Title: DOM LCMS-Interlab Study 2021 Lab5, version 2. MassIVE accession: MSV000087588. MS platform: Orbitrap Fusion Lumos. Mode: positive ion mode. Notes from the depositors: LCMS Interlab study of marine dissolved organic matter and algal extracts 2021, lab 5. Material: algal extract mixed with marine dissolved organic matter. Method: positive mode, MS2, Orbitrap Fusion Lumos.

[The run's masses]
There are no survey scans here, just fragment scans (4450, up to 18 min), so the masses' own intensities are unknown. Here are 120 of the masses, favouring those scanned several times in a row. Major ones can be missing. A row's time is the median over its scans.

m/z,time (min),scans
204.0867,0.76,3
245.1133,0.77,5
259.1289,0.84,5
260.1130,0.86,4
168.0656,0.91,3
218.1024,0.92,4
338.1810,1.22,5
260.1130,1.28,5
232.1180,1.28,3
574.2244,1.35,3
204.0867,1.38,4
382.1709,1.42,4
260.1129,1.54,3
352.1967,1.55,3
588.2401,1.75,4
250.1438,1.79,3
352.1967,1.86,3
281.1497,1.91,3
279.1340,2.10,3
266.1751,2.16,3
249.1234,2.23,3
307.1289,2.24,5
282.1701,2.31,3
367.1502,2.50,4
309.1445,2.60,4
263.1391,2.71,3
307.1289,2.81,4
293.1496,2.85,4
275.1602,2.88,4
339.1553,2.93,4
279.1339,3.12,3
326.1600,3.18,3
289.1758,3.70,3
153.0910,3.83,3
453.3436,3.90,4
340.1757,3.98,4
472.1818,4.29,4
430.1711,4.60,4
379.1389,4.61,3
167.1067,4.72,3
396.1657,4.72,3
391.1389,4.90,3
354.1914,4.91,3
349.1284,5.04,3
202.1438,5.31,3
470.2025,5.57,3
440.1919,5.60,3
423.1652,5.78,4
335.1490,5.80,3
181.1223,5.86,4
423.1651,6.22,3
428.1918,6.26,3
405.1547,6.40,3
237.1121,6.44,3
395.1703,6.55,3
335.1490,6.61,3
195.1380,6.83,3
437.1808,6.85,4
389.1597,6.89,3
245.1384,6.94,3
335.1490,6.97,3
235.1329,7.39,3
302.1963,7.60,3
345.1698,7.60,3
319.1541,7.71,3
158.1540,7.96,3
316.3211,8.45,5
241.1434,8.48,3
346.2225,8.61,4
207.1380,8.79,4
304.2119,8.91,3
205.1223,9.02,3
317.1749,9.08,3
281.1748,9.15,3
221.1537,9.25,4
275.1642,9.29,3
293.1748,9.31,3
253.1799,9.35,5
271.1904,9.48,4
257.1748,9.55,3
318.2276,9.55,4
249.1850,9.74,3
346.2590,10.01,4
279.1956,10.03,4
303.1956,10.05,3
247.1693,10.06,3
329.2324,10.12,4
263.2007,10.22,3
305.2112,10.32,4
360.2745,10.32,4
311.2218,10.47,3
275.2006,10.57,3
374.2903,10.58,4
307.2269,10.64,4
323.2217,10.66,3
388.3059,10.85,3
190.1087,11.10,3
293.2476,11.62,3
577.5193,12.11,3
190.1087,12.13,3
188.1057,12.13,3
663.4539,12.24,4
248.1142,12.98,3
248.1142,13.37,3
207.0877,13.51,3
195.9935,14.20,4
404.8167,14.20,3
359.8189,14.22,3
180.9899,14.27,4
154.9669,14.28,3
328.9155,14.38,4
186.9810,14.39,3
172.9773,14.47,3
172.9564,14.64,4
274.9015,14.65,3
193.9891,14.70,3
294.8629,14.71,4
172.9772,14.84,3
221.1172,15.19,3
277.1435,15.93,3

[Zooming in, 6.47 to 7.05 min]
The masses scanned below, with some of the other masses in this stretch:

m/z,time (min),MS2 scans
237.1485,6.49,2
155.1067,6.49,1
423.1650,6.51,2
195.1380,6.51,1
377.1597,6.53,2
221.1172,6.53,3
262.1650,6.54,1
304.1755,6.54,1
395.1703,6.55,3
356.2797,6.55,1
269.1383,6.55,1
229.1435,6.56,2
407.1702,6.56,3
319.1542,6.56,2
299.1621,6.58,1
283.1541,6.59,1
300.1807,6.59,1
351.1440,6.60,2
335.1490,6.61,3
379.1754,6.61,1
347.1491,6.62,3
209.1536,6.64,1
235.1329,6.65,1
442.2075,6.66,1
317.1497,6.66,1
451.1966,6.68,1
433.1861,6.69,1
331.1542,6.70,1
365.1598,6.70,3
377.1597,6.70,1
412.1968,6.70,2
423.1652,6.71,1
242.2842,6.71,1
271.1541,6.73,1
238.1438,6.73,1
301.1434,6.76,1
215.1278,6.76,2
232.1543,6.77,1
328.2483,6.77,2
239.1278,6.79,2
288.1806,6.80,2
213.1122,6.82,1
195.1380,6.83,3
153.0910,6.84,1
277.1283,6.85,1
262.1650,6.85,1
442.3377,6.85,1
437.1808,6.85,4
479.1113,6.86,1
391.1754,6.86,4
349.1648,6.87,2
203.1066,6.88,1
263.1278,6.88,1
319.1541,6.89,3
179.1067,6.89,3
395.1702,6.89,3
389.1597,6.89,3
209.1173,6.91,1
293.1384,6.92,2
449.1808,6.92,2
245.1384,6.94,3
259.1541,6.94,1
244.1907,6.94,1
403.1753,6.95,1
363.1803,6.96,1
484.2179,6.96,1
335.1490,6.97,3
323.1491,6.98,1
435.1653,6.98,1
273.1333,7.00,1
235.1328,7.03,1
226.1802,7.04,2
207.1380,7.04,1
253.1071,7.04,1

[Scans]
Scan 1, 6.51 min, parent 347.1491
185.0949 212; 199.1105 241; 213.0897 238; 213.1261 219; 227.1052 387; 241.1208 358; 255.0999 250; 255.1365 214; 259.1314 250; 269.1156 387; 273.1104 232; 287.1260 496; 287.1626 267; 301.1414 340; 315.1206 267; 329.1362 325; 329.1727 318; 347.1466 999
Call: Likely formula C19H22O6 ([M+H]+, ion C19H23O6+).
Peak formulas, by exact mass:
  347.1466 = C19H23O6+ precursor
  259.1314 = C16H19O3+
  255.1365 = C17H19O2+
  241.1208 = C16H17O2+
  227.1052 = C15H15O2+
  213.1261 = C15H17O+
  213.0897 = C14H13O2+
  199.1105 = C14H15O+
  185.0949 = C13H13O+

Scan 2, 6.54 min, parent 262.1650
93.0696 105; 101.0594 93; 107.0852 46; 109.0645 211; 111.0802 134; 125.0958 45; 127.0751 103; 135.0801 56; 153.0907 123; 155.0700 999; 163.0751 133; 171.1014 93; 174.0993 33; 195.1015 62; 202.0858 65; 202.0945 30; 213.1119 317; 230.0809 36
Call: Likely formula C12H20O5 ([M+NH4]+, ion C12H24NO5+).
Peak formulas, by exact mass:
  213.1119 = C11H17O4+
  195.1015 = C11H15O3+
  171.1014 = C9H15O3+
  163.0751 = C10H11O2+
  153.0907 = C9H13O2+
  135.0801 = C9H11O+
  127.0751 = C7H11O2+
  125.0958 = C8H13O+
  111.0802 = C7H11O+
  109.0645 = C7H9O+
  107.0852 = C8H11+
  101.0594 = C5H9O2+
  93.0696 = C7H9+

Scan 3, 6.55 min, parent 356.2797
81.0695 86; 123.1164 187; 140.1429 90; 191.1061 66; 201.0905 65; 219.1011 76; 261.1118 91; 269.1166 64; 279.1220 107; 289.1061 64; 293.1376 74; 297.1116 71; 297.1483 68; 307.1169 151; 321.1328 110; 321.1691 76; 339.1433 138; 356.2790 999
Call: Likely formula C20H37NO4 ([M+H]+, ion C20H38NO4+).

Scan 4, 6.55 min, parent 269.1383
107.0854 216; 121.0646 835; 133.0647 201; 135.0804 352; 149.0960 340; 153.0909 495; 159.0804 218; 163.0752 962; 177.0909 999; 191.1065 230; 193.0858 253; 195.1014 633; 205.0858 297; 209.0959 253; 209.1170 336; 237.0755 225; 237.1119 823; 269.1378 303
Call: Likely formula C14H20O5 ([M+H]+, ion C14H21O5+).
Peak formulas, by exact mass:
  269.1378 = C14H21O5+ precursor
  237.1119 = C13H17O4+
  209.1170 = C12H17O3+
  205.0858 = C12H13O3+
  195.1014 = C11H15O3+
  193.0858 = C11H13O3+
  191.1065 = C12H15O2+
  177.0909 = C11H13O2+
  163.0752 = C10H11O2+
  159.0804 = C11H11O+
  153.0909 = C9H13O2+
  149.0960 = C10H13O+
  135.0804 = C9H11O+
  133.0647 = C9H9O+
  121.0646 = C8H9O+
  107.0854 = C8H11+

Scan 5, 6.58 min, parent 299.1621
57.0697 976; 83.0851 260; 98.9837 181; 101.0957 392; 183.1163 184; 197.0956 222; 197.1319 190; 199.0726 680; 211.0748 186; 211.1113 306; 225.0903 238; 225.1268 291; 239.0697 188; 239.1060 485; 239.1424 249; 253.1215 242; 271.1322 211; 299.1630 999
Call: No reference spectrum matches. No formula scored well. Low-mass fragments fit 101.0957 C6H13O+, 83.0851 C6H11+, 57.0697 C4H9+.

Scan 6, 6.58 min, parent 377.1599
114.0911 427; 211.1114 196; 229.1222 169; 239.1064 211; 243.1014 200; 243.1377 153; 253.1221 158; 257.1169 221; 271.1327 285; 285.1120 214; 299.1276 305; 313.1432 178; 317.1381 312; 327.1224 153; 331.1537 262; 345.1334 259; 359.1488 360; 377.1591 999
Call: The ion is C20H25O7+.
Peak formulas, by exact mass:
  377.1591 = C20H25O7+ precursor
  359.1488 = C20H23O6+
  345.1334 = C19H21O6+
  331.1537 = C19H23O5+
  327.1224 = C19H19O5+
  317.1381 = C18H21O5+
  313.1432 = C19H21O4+
  299.1276 = C18H19O4+
  285.1120 = C17H17O4+
  271.1327 = C17H19O3+
  257.1169 = C16H17O3+
  253.1221 = C17H17O2+
  243.1377 = C16H19O2+
  243.1014 = C15H15O3+
  239.1064 = C16H15O2+
  229.1222 = C15H17O2+
  211.1114 = C15H15O+

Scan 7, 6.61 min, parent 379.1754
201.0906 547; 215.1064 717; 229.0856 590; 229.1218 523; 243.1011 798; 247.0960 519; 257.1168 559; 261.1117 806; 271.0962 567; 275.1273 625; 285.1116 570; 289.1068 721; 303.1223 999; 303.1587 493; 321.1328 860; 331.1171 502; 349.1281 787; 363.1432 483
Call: Likely formula C20H26O7 ([M+H]+, ion C20H27O7+).
Peak formulas, by exact mass:
  363.1432 = C19H23O7+
  349.1281 = C18H21O7+
  331.1171 = C18H19O6+
  321.1328 = C17H21O6+
  303.1587 = C18H23O4+
  303.1223 = C17H19O5+
  289.1068 = C16H17O5+
  285.1116 = C17H17O4+
  275.1273 = C16H19O4+
  261.1117 = C15H17O4+
  257.1168 = C16H17O3+
  247.0960 = C14H15O4+
  243.1011 = C15H15O3+
  229.1218 = C15H17O2+
  229.0856 = C14H13O3+
  215.1064 = C14H15O2+
  201.0906 = C13H13O2+

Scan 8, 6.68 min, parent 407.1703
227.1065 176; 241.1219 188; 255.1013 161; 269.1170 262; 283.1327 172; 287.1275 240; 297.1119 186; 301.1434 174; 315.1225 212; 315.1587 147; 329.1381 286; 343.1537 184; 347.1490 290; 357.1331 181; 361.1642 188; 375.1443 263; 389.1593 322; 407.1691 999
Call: Ion formula probably C21H27O8+.
Peak formulas, by exact mass:
  407.1691 = C21H27O8+ precursor
  389.1593 = C21H25O7+
  361.1642 = C20H25O6+
  357.1331 = C20H21O6+
  347.1490 = C19H23O6+
  343.1537 = C20H23O5+
  329.1381 = C19H21O5+
  315.1587 = C19H23O4+
  315.1225 = C18H19O5+
  301.1434 = C18H21O4+
  297.1119 = C18H17O4+
  287.1275 = C17H19O4+
  283.1327 = C18H19O3+
  269.1170 = C17H17O3+
  255.1013 = C16H15O3+
  241.1219 = C16H17O2+
  227.1065 = C15H15O2+

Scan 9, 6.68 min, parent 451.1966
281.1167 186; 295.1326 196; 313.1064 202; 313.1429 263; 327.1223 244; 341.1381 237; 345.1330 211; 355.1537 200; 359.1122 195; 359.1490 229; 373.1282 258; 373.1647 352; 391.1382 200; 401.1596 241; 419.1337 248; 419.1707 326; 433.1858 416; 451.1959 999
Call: Likely formula C23H30O9 ([M+H]+, ion C23H31O9+).
Peak formulas, by exact mass:
  451.1959 = C23H31O9+ precursor
  433.1858 = C23H29O8+
  401.1596 = C22H25O7+
  391.1382 = C20H23O8+
  373.1647 = C21H25O6+
  373.1282 = C20H21O7+
  359.1490 = C20H23O6+
  355.1537 = C21H23O5+
  345.1330 = C19H21O6+
  341.1381 = C20H21O5+
  313.1429 = C19H21O4+

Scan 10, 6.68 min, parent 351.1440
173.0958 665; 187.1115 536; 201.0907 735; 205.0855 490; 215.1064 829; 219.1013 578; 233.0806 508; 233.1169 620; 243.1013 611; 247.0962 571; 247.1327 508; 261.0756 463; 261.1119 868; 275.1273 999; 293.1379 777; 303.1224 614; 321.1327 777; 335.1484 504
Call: Likely formula C18H22O7 ([M+H]+, ion C18H23O7+).
Peak formulas, by exact mass:
  321.1327 = C17H21O6+
  303.1224 = C17H19O5+
  293.1379 = C16H21O5+
  275.1273 = C16H19O4+
  261.1119 = C15H17O4+
  261.0756 = C14H13O5+
  247.1327 = C15H19O3+
  247.0962 = C14H15O4+
  243.1013 = C15H15O3+
  233.1169 = C14H17O3+
  233.0806 = C13H13O4+
  219.1013 = C13H15O3+
  215.1064 = C14H15O2+
  205.0855 = C12H13O3+
  201.0907 = C13H13O2+
  187.1115 = C13H15O+
  173.0958 = C12H13O+

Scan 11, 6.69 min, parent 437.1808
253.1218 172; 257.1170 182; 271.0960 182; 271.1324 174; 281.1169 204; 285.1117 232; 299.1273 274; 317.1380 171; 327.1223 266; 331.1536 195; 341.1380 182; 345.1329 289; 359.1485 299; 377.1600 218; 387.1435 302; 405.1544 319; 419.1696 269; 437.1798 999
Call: Likely formula C22H28O9 ([M+H]+, ion C22H29O9+).
Peak formulas, by exact mass:
  437.1798 = C22H29O9+ precursor
  419.1696 = C22H27O8+
  405.1544 = C21H25O8+
  387.1435 = C21H23O7+
  359.1485 = C20H23O6+
  345.1329 = C19H21O6+
  341.1380 = C20H21O5+
  331.1536 = C19H23O5+
  327.1223 = C19H19O5+
  317.1380 = C18H21O5+
  299.1273 = C18H19O4+
  285.1117 = C17H17O4+
  271.1324 = C17H19O3+
  271.0960 = C16H15O4+
  257.1170 = C16H17O3+
  253.1218 = C17H17O2+

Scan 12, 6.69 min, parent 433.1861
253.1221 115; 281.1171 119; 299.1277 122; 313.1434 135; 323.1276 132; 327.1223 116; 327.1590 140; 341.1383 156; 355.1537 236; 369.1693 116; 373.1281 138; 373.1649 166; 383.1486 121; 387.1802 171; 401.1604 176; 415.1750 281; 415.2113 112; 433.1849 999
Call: Appears at about the same time as scan 9, and the two masses fit one molecule, C23H30O9, as [M+H]+ there and [M+H-H2O]+ here. The ion is then C23H29O8+.
Peak formulas, by exact mass:
  433.1849 = C23H29O8+ precursor
  415.1750 = C23H27O7+
  387.1802 = C22H27O6+
  383.1486 = C22H23O6+
  373.1281 = C20H21O7+
  369.1693 = C22H25O5+
  355.1537 = C21H23O5+
  341.1383 = C20H21O5+
  327.1590 = C20H23O4+
  327.1223 = C19H19O5+
  323.1276 = C20H19O4+
  313.1434 = C19H21O4+
  299.1277 = C18H19O4+
  281.1171 = C18H17O3+
  253.1221 = C17H17O2+

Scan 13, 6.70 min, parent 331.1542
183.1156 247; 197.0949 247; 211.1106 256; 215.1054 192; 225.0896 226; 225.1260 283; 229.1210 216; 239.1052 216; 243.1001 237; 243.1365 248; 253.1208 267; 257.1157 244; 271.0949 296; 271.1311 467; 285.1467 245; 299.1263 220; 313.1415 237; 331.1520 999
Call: The ion is C19H23O5+. Possibly formed in the source.
Peak formulas, by exact mass:
  331.1520 = C19H23O5+ precursor
  299.1263 = C18H19O4+
  271.0949 = C16H15O4+
  257.1157 = C16H17O3+
  253.1208 = C17H17O2+
  243.1365 = C16H19O2+
  243.1001 = C15H15O3+
  239.1052 = C16H15O2+
  229.1210 = C15H17O2+
  225.1260 = C16H17O+
  225.0896 = C15H13O2+
  215.1054 = C14H15O2+
  211.1106 = C15H15O+
  197.0949 = C14H13O+
  183.1156 = C14H15+

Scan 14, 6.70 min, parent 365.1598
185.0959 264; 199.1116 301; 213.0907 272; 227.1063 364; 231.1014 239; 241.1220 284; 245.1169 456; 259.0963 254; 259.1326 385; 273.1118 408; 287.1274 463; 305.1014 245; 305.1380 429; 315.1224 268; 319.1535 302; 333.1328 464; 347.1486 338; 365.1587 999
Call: The ion is C19H25O7+.
Peak formulas, by exact mass:
  365.1587 = C19H25O7+ precursor
  347.1486 = C19H23O6+
  333.1328 = C18H21O6+
  319.1535 = C18H23O5+
  315.1224 = C18H19O5+
  305.1380 = C17H21O5+
  305.1014 = C16H17O6+
  287.1274 = C17H19O4+
  273.1118 = C16H17O4+
  259.1326 = C16H19O3+
  259.0963 = C15H15O4+
  245.1169 = C15H17O3+
  241.1220 = C16H17O2+
  231.1014 = C14H15O3+
  227.1063 = C15H15O2+
  213.0907 = C14H13O2+
  199.1116 = C14H15O+
  185.0959 = C13H13O+

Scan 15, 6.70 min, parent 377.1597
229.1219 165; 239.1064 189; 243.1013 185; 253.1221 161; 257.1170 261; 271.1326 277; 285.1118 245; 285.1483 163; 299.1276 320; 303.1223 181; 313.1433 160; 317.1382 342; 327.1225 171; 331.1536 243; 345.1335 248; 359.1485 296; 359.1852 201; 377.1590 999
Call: The ion is C20H25O7+.
Peak formulas, by exact mass:
  377.1590 = C20H25O7+ precursor
  359.1485 = C20H23O6+
  331.1536 = C19H23O5+
  327.1225 = C19H19O5+
  317.1382 = C18H21O5+
  313.1433 = C19H21O4+
  303.1223 = C17H19O5+
  299.1276 = C18H19O4+
  285.1483 = C18H21O3+
  285.1118 = C17H17O4+
  271.1326 = C17H19O3+
  257.1170 = C16H17O3+
  253.1221 = C17H17O2+
  243.1013 = C15H15O3+
  239.1064 = C16H15O2+
  229.1219 = C15H17O2+

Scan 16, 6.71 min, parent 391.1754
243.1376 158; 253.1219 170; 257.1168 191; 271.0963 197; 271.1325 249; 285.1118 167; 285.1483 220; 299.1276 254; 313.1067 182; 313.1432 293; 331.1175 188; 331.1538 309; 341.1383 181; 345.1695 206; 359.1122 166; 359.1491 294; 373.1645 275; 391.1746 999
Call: The ion is C21H27O7+.
Peak formulas, by exact mass:
  391.1746 = C21H27O7+ precursor
  373.1645 = C21H25O6+
  359.1491 = C20H23O6+
  345.1695 = C20H25O5+
  341.1383 = C20H21O5+
  331.1538 = C19H23O5+
  331.1175 = C18H19O6+
  313.1432 = C19H21O4+
  313.1067 = C18H17O5+
  299.1276 = C18H19O4+
  285.1483 = C18H21O3+
  285.1118 = C17H17O4+
  271.1325 = C17H19O3+
  271.0963 = C16H15O4+
  257.1168 = C16H17O3+
  253.1219 = C17H17O2+
  243.1376 = C16H19O2+

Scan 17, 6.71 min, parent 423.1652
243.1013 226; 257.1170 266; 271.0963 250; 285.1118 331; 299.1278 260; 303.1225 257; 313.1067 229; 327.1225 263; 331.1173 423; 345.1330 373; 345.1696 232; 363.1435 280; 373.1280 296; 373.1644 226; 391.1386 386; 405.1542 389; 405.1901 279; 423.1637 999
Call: Likely formula C21H26O9 ([M+H]+, ion C21H27O9+).
Peak formulas, by exact mass:
  423.1637 = C21H27O9+ precursor
  405.1542 = C21H25O8+
  391.1386 = C20H23O8+
  373.1280 = C20H21O7+
  363.1435 = C19H23O7+
  345.1696 = C20H25O5+
  345.1330 = C19H21O6+
  331.1173 = C18H19O6+
  327.1225 = C19H19O5+
  313.1067 = C18H17O5+
  303.1225 = C17H19O5+
  299.1278 = C18H19O4+
  285.1118 = C17H17O4+
  271.0963 = C16H15O4+
  257.1170 = C16H17O3+
  243.1013 = C15H15O3+

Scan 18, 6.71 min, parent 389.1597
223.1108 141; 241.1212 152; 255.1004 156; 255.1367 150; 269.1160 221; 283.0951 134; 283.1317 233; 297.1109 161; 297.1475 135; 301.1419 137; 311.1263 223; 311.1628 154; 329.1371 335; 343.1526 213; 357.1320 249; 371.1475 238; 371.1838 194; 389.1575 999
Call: The ion is C21H25O7+.
Peak formulas, by exact mass:
  389.1575 = C21H25O7+ precursor
  371.1475 = C21H23O6+
  357.1320 = C20H21O6+
  343.1526 = C20H23O5+
  329.1371 = C19H21O5+
  311.1628 = C20H23O3+
  311.1263 = C19H19O4+
  301.1419 = C18H21O4+
  297.1475 = C19H21O3+
  297.1109 = C18H17O4+
  283.1317 = C18H19O3+
  283.0951 = C17H15O4+
  269.1160 = C17H17O3+
  255.1367 = C17H19O2+
  255.1004 = C16H15O3+
  241.1212 = C16H17O2+
  223.1108 = C16H15O+

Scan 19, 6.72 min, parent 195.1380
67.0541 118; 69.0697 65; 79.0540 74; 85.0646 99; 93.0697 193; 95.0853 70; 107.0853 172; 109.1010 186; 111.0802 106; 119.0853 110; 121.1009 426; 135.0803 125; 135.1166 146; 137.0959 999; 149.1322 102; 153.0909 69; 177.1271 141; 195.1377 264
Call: The ion is C12H19O2+.
Peak formulas, by exact mass:
  195.1377 = C12H19O2+ precursor
  177.1271 = C12H17O+
  153.0909 = C9H13O2+
  149.1322 = C11H17+
  137.0959 = C9H13O+
  135.1166 = C10H15+
  135.0803 = C9H11O+
  121.1009 = C9H13+
  119.0853 = C9H11+
  111.0802 = C7H11O+
  109.1010 = C8H13+
  107.0853 = C8H11+
  95.0853 = C7H11+
  93.0697 = C7H9+
  85.0646 = C5H9O+
  79.0540 = C6H7+
  69.0697 = C5H9+
  67.0541 = C5H7+

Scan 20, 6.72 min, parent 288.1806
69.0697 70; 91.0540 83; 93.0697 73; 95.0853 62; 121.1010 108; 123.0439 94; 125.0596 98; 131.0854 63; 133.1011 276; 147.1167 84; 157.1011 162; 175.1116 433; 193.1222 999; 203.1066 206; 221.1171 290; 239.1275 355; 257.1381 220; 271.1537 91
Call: The ion is C14H26NO5+.
Peak formulas, by exact mass:
  271.1537 = C14H23O5+
  257.1381 = C13H21O5+
  239.1275 = C13H19O4+
  221.1171 = C13H17O3+
  203.1066 = C13H15O2+
  193.1222 = C12H17O2+
  175.1116 = C12H15O+
  157.1011 = C12H13+
  147.1167 = C11H15+
  133.1011 = C10H13+
  131.0854 = C10H11+
  125.0596 = C7H9O2+
  123.0439 = C7H7O2+
  121.1010 = C9H13+
  95.0853 = C7H11+
  93.0697 = C7H9+
  91.0540 = C7H7+
  69.0697 = C5H9+

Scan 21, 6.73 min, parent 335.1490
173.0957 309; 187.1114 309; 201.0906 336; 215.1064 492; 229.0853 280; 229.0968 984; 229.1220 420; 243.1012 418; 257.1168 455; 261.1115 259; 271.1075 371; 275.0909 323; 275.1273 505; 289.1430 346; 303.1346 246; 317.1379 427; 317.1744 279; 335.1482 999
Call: The ion is C18H23O6+.
Peak formulas, by exact mass:
  335.1482 = C18H23O6+ precursor
  317.1379 = C18H21O5+
  289.1430 = C17H21O4+
  275.1273 = C16H19O4+
  275.0909 = C15H15O5+
  261.1115 = C15H17O4+
  257.1168 = C16H17O3+
  243.1012 = C15H15O3+
  229.1220 = C15H17O2+
  229.0853 = C14H13O3+
  215.1064 = C14H15O2+
  201.0906 = C13H13O2+
  187.1114 = C13H15O+
  173.0957 = C12H13O+

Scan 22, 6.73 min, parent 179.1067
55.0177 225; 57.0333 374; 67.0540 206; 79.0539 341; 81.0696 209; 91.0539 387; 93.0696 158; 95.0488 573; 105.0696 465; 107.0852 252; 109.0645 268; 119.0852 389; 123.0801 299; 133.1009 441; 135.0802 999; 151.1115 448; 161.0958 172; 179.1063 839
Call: The ion is C11H15O2+.
Peak formulas, by exact mass:
  179.1063 = C11H15O2+ precursor
  161.0958 = C11H13O+
  151.1115 = C10H15O+
  135.0802 = C9H11O+
  133.1009 = C10H13+
  123.0801 = C8H11O+
  119.0852 = C9H11+
  109.0645 = C7H9O+
  107.0852 = C8H11+
  105.0696 = C8H9+
  95.0488 = C6H7O+
  93.0696 = C7H9+
  91.0539 = C7H7+
  81.0696 = C6H9+
  79.0539 = C6H7+
  67.0540 = C5H7+
  57.0333 = C3H5O+
  55.0177 = C3H3O+

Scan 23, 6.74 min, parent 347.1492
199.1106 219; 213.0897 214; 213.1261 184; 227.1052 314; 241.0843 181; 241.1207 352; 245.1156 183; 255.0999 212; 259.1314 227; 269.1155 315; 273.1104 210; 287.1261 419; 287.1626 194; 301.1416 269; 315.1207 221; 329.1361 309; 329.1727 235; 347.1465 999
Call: Likely formula C19H22O6 ([M+H]+, ion C19H23O6+).

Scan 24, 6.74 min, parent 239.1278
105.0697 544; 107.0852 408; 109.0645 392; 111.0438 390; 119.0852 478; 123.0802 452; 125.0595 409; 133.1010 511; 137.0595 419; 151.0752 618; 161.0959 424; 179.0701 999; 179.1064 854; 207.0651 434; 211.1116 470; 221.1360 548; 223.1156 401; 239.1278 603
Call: The ion is C13H19O4+.
Peak formulas, by exact mass:
  239.1278 = C13H19O4+ precursor
  179.1064 = C11H15O2+
  179.0701 = C10H11O3+
  161.0959 = C11H13O+
  151.0752 = C9H11O2+
  137.0595 = C8H9O2+
  133.1010 = C10H13+
  125.0595 = C7H9O2+
  123.0802 = C8H11O+
  119.0852 = C9H11+
  111.0438 = C6H7O2+
  109.0645 = C7H9O+
  107.0852 = C8H11+
  105.0697 = C8H9+

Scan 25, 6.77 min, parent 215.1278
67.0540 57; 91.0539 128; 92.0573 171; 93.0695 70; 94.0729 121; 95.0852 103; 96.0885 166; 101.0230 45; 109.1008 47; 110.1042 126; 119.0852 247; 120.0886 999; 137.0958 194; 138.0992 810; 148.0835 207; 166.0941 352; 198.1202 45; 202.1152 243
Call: Likely formula C11H18O4 ([M+H]+, ion C11H19O4+). Much of the strong signal is not assigned to this ion.

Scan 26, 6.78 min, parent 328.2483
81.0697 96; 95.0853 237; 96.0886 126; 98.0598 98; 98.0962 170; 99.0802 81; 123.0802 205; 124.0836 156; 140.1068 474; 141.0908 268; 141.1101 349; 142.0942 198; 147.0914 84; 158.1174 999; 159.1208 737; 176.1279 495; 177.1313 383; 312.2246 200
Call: Tentatively CC(C)CC1NC(=O)CCCCCCCC(C)OC(=O)CC1O or a related isomer (C18H33NO4, [M+H]+).
Peak formulas, by exact mass:
  176.1279 = C8H18NO3+
  158.1174 = C8H16NO2+
  141.0908 = C8H13O2+
  140.1068 = C8H14NO+
  123.0802 = C8H11O+
  99.0802 = C6H11O+
  98.0962 = C6H12N+
  98.0598 = C5H8NO+
  95.0853 = C7H11+
  81.0697 = C6H9+

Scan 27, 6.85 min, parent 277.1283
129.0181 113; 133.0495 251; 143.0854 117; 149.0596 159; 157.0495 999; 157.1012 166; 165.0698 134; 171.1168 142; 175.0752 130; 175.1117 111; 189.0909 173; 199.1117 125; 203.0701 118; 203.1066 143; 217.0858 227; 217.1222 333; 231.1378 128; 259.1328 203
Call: [M+H]+ of C12H20O7; probably Triethyl citrate, CCOC(=O)CC(O)(CC(=O)OCC)C(=O)OCC or a near isomer.

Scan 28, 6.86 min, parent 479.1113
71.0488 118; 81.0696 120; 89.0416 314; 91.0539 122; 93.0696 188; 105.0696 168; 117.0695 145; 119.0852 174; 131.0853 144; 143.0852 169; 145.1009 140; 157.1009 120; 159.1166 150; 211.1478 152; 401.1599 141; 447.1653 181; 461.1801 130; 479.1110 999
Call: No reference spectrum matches. No formula scored well. Low-mass fragments fit 159.1166 C12H15+, 157.1009 C12H13+, 145.1009 C11H13+, 143.0852 C11H11+, 131.0853 C10H11+, 119.0852 C9H11+, 117.0695 C9H9+, 105.0696 C8H9+, 93.0696 C7H9+, 91.0539 C7H7+, 81.0696 C6H9+, 71.0488 C4H7O+. Often a marker: 91.0539 (benzyl or tropylium); isomers are possible.

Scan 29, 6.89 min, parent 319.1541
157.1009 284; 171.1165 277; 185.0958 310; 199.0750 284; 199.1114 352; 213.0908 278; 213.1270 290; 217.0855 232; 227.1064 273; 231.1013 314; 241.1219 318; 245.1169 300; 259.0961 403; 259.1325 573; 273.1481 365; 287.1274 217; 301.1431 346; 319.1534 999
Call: The ion is C18H23O5+.
Peak formulas, by exact mass:
  319.1534 = C18H23O5+ precursor
  301.1431 = C18H21O4+
  287.1274 = C17H19O4+
  273.1481 = C17H21O3+
  259.1325 = C16H19O3+
  259.0961 = C15H15O4+
  245.1169 = C15H17O3+
  241.1219 = C16H17O2+
  231.1013 = C14H15O3+
  227.1064 = C15H15O2+
  217.0855 = C13H13O3+
  213.1270 = C15H17O+
  213.0908 = C14H13O2+
  199.1114 = C14H15O+
  199.0750 = C13H11O2+
  185.0958 = C13H13O+
  171.1165 = C13H15+
  157.1009 = C12H13+

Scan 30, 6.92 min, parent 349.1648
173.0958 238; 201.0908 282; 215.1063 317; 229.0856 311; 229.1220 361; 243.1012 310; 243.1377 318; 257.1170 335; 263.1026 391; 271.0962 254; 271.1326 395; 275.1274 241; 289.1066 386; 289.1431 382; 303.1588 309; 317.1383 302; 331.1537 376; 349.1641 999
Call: Likely formula C19H24O6 ([M+H]+, ion C19H25O6+).
Peak formulas, by exact mass:
  349.1641 = C19H25O6+ precursor
  331.1537 = C19H23O5+
  317.1383 = C18H21O5+
  303.1588 = C18H23O4+
  289.1431 = C17H21O4+
  289.1066 = C16H17O5+
  275.1274 = C16H19O4+
  271.1326 = C17H19O3+
  271.0962 = C16H15O4+
  257.1170 = C16H17O3+
  243.1377 = C16H19O2+
  243.1012 = C15H15O3+
  229.1220 = C15H17O2+
  229.0856 = C14H13O3+
  215.1063 = C14H15O2+
  201.0908 = C13H13O2+
  173.0958 = C12H13O+

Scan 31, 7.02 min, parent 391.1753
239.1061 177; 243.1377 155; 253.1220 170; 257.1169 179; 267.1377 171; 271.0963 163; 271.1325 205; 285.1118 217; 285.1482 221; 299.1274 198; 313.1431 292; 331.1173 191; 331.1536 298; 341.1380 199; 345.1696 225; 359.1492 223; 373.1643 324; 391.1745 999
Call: The ion is C21H27O7+.
Peak formulas, by exact mass:
  391.1745 = C21H27O7+ precursor
  373.1643 = C21H25O6+
  359.1492 = C20H23O6+
  345.1696 = C20H25O5+
  341.1380 = C20H21O5+
  331.1536 = C19H23O5+
  331.1173 = C18H19O6+
  313.1431 = C19H21O4+
  299.1274 = C18H19O4+
  285.1482 = C18H21O3+
  285.1118 = C17H17O4+
  271.1325 = C17H19O3+
  271.0963 = C16H15O4+
  267.1377 = C18H19O2+
  257.1169 = C16H17O3+
  253.1220 = C17H17O2+
  243.1377 = C16H19O2+
  239.1061 = C16H15O2+

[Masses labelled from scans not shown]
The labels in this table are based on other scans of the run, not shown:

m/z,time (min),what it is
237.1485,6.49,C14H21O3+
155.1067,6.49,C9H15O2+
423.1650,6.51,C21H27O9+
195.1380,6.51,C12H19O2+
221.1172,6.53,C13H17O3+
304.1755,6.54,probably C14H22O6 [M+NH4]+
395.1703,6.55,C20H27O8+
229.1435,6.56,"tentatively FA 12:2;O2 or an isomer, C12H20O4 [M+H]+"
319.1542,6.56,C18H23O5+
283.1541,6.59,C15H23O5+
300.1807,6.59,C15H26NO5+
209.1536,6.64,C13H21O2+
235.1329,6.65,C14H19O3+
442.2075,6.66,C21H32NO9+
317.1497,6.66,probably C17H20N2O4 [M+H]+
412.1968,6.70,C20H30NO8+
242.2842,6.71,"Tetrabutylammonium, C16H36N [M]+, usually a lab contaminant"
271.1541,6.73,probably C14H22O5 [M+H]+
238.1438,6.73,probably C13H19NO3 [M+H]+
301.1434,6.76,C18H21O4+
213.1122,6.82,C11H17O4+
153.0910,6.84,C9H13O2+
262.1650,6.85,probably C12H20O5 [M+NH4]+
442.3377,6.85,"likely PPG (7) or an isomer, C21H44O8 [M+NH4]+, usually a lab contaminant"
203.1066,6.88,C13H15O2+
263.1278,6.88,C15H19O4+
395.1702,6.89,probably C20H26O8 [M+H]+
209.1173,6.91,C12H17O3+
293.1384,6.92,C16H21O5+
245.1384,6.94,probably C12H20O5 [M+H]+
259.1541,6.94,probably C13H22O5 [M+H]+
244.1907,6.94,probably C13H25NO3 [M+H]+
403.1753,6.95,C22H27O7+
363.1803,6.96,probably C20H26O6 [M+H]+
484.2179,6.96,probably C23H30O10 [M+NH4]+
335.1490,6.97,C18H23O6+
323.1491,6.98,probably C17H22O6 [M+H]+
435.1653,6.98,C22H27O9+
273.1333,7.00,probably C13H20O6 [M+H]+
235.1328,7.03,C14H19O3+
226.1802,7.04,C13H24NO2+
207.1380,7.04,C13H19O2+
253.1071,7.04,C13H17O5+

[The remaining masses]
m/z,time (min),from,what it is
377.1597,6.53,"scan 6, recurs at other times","C20H25O7+ (perhaps background, or a peak's tail)"
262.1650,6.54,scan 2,probably C12H20O5 [M+NH4]+
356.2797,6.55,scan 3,probably C20H37NO4 [M+H]+
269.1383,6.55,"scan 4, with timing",probably [M+H-H2O]+ of the molecule that gives 304.1755 (C14H22O6)
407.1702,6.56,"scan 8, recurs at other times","tentatively C21H27O8+ (perhaps background, or a peak's tail)"
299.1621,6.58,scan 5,unknown
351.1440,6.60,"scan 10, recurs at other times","probably C18H22O7 [M+H]+ (perhaps background, or a peak's tail)"
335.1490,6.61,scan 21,C18H23O6+
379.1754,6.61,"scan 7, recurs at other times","probably C20H26O7 [M+H]+ (perhaps background, or a peak's tail)"
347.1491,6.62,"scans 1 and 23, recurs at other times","probably C19H22O6 [M+H]+ (perhaps background, or a peak's tail)"
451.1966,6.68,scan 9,probably C23H30O9 [M+H]+
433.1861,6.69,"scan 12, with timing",probably [M+H-H2O]+ of the molecule that gives 451.1966 (C23H30O9)
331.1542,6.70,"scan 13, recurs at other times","C19H23O5+ (perhaps background, or a peak's tail)"
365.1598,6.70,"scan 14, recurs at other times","C19H25O7+ (perhaps background, or a peak's tail)"
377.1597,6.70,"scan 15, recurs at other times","C20H25O7+ (perhaps background, or a peak's tail)"
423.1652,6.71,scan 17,probably C21H26O9 [M+H]+
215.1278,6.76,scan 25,probably C11H18O4 [M+H]+ (the spectrum may be mixed)
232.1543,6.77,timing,probably [M+NH4]+ of the molecule that gives 215.1278 (C11H18O4)
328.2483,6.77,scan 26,"tentatively CC(C)CC1NC(=O)CCCCCCCC(C)OC(=O)CC1O or an isomer, C18H33NO4 [M+H]+"
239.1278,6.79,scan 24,C13H19O4+
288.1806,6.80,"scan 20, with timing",probably [M+NH4]+ of the molecule that gives 271.1541 (C14H22O5)
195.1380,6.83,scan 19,C12H19O2+
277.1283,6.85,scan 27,"likely Triethyl citrate or an isomer, C12H20O7 [M+H]+, usually a lab contaminant"
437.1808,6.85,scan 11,probably C22H28O9 [M+H]+
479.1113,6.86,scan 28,unknown
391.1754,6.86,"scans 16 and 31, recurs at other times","C21H27O7+ (perhaps background, or a peak's tail)"
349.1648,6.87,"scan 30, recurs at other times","probably C19H24O6 [M+H]+ (perhaps background, or a peak's tail)"
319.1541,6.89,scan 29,C18H23O5+
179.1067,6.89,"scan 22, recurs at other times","C11H15O2+ (perhaps background, or a peak's tail)"
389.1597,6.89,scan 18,C21H25O7+
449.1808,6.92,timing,probably [M+H-H2O]+ of the molecule that gives 484.2179 (C23H30O10)

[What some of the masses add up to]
- At 6.54 min, 2 masses probably come from one molecule, C14H22O6: 304.1755 [M+NH4]+ and 269.1383 [M+H-H2O]+.
- At 6.68 min, 2 masses probably come from one molecule, C23H30O9: 451.1966 [M+H]+ and 433.1861 [M+H-H2O]+.
- At 6.73 min, 2 masses probably come from one molecule, C14H22O5: 271.1541 [M+H]+ and 288.1806 [M+NH4]+.
- At 6.76 min, 2 masses probably come from one molecule, C11H18O4: 215.1278 [M+H]+ and 232.1543 [M+NH4]+.
- At 6.96 min, 2 masses probably come from one molecule, C23H30O10: 484.2179 [M+NH4]+ and 449.1808 [M+H-H2O]+.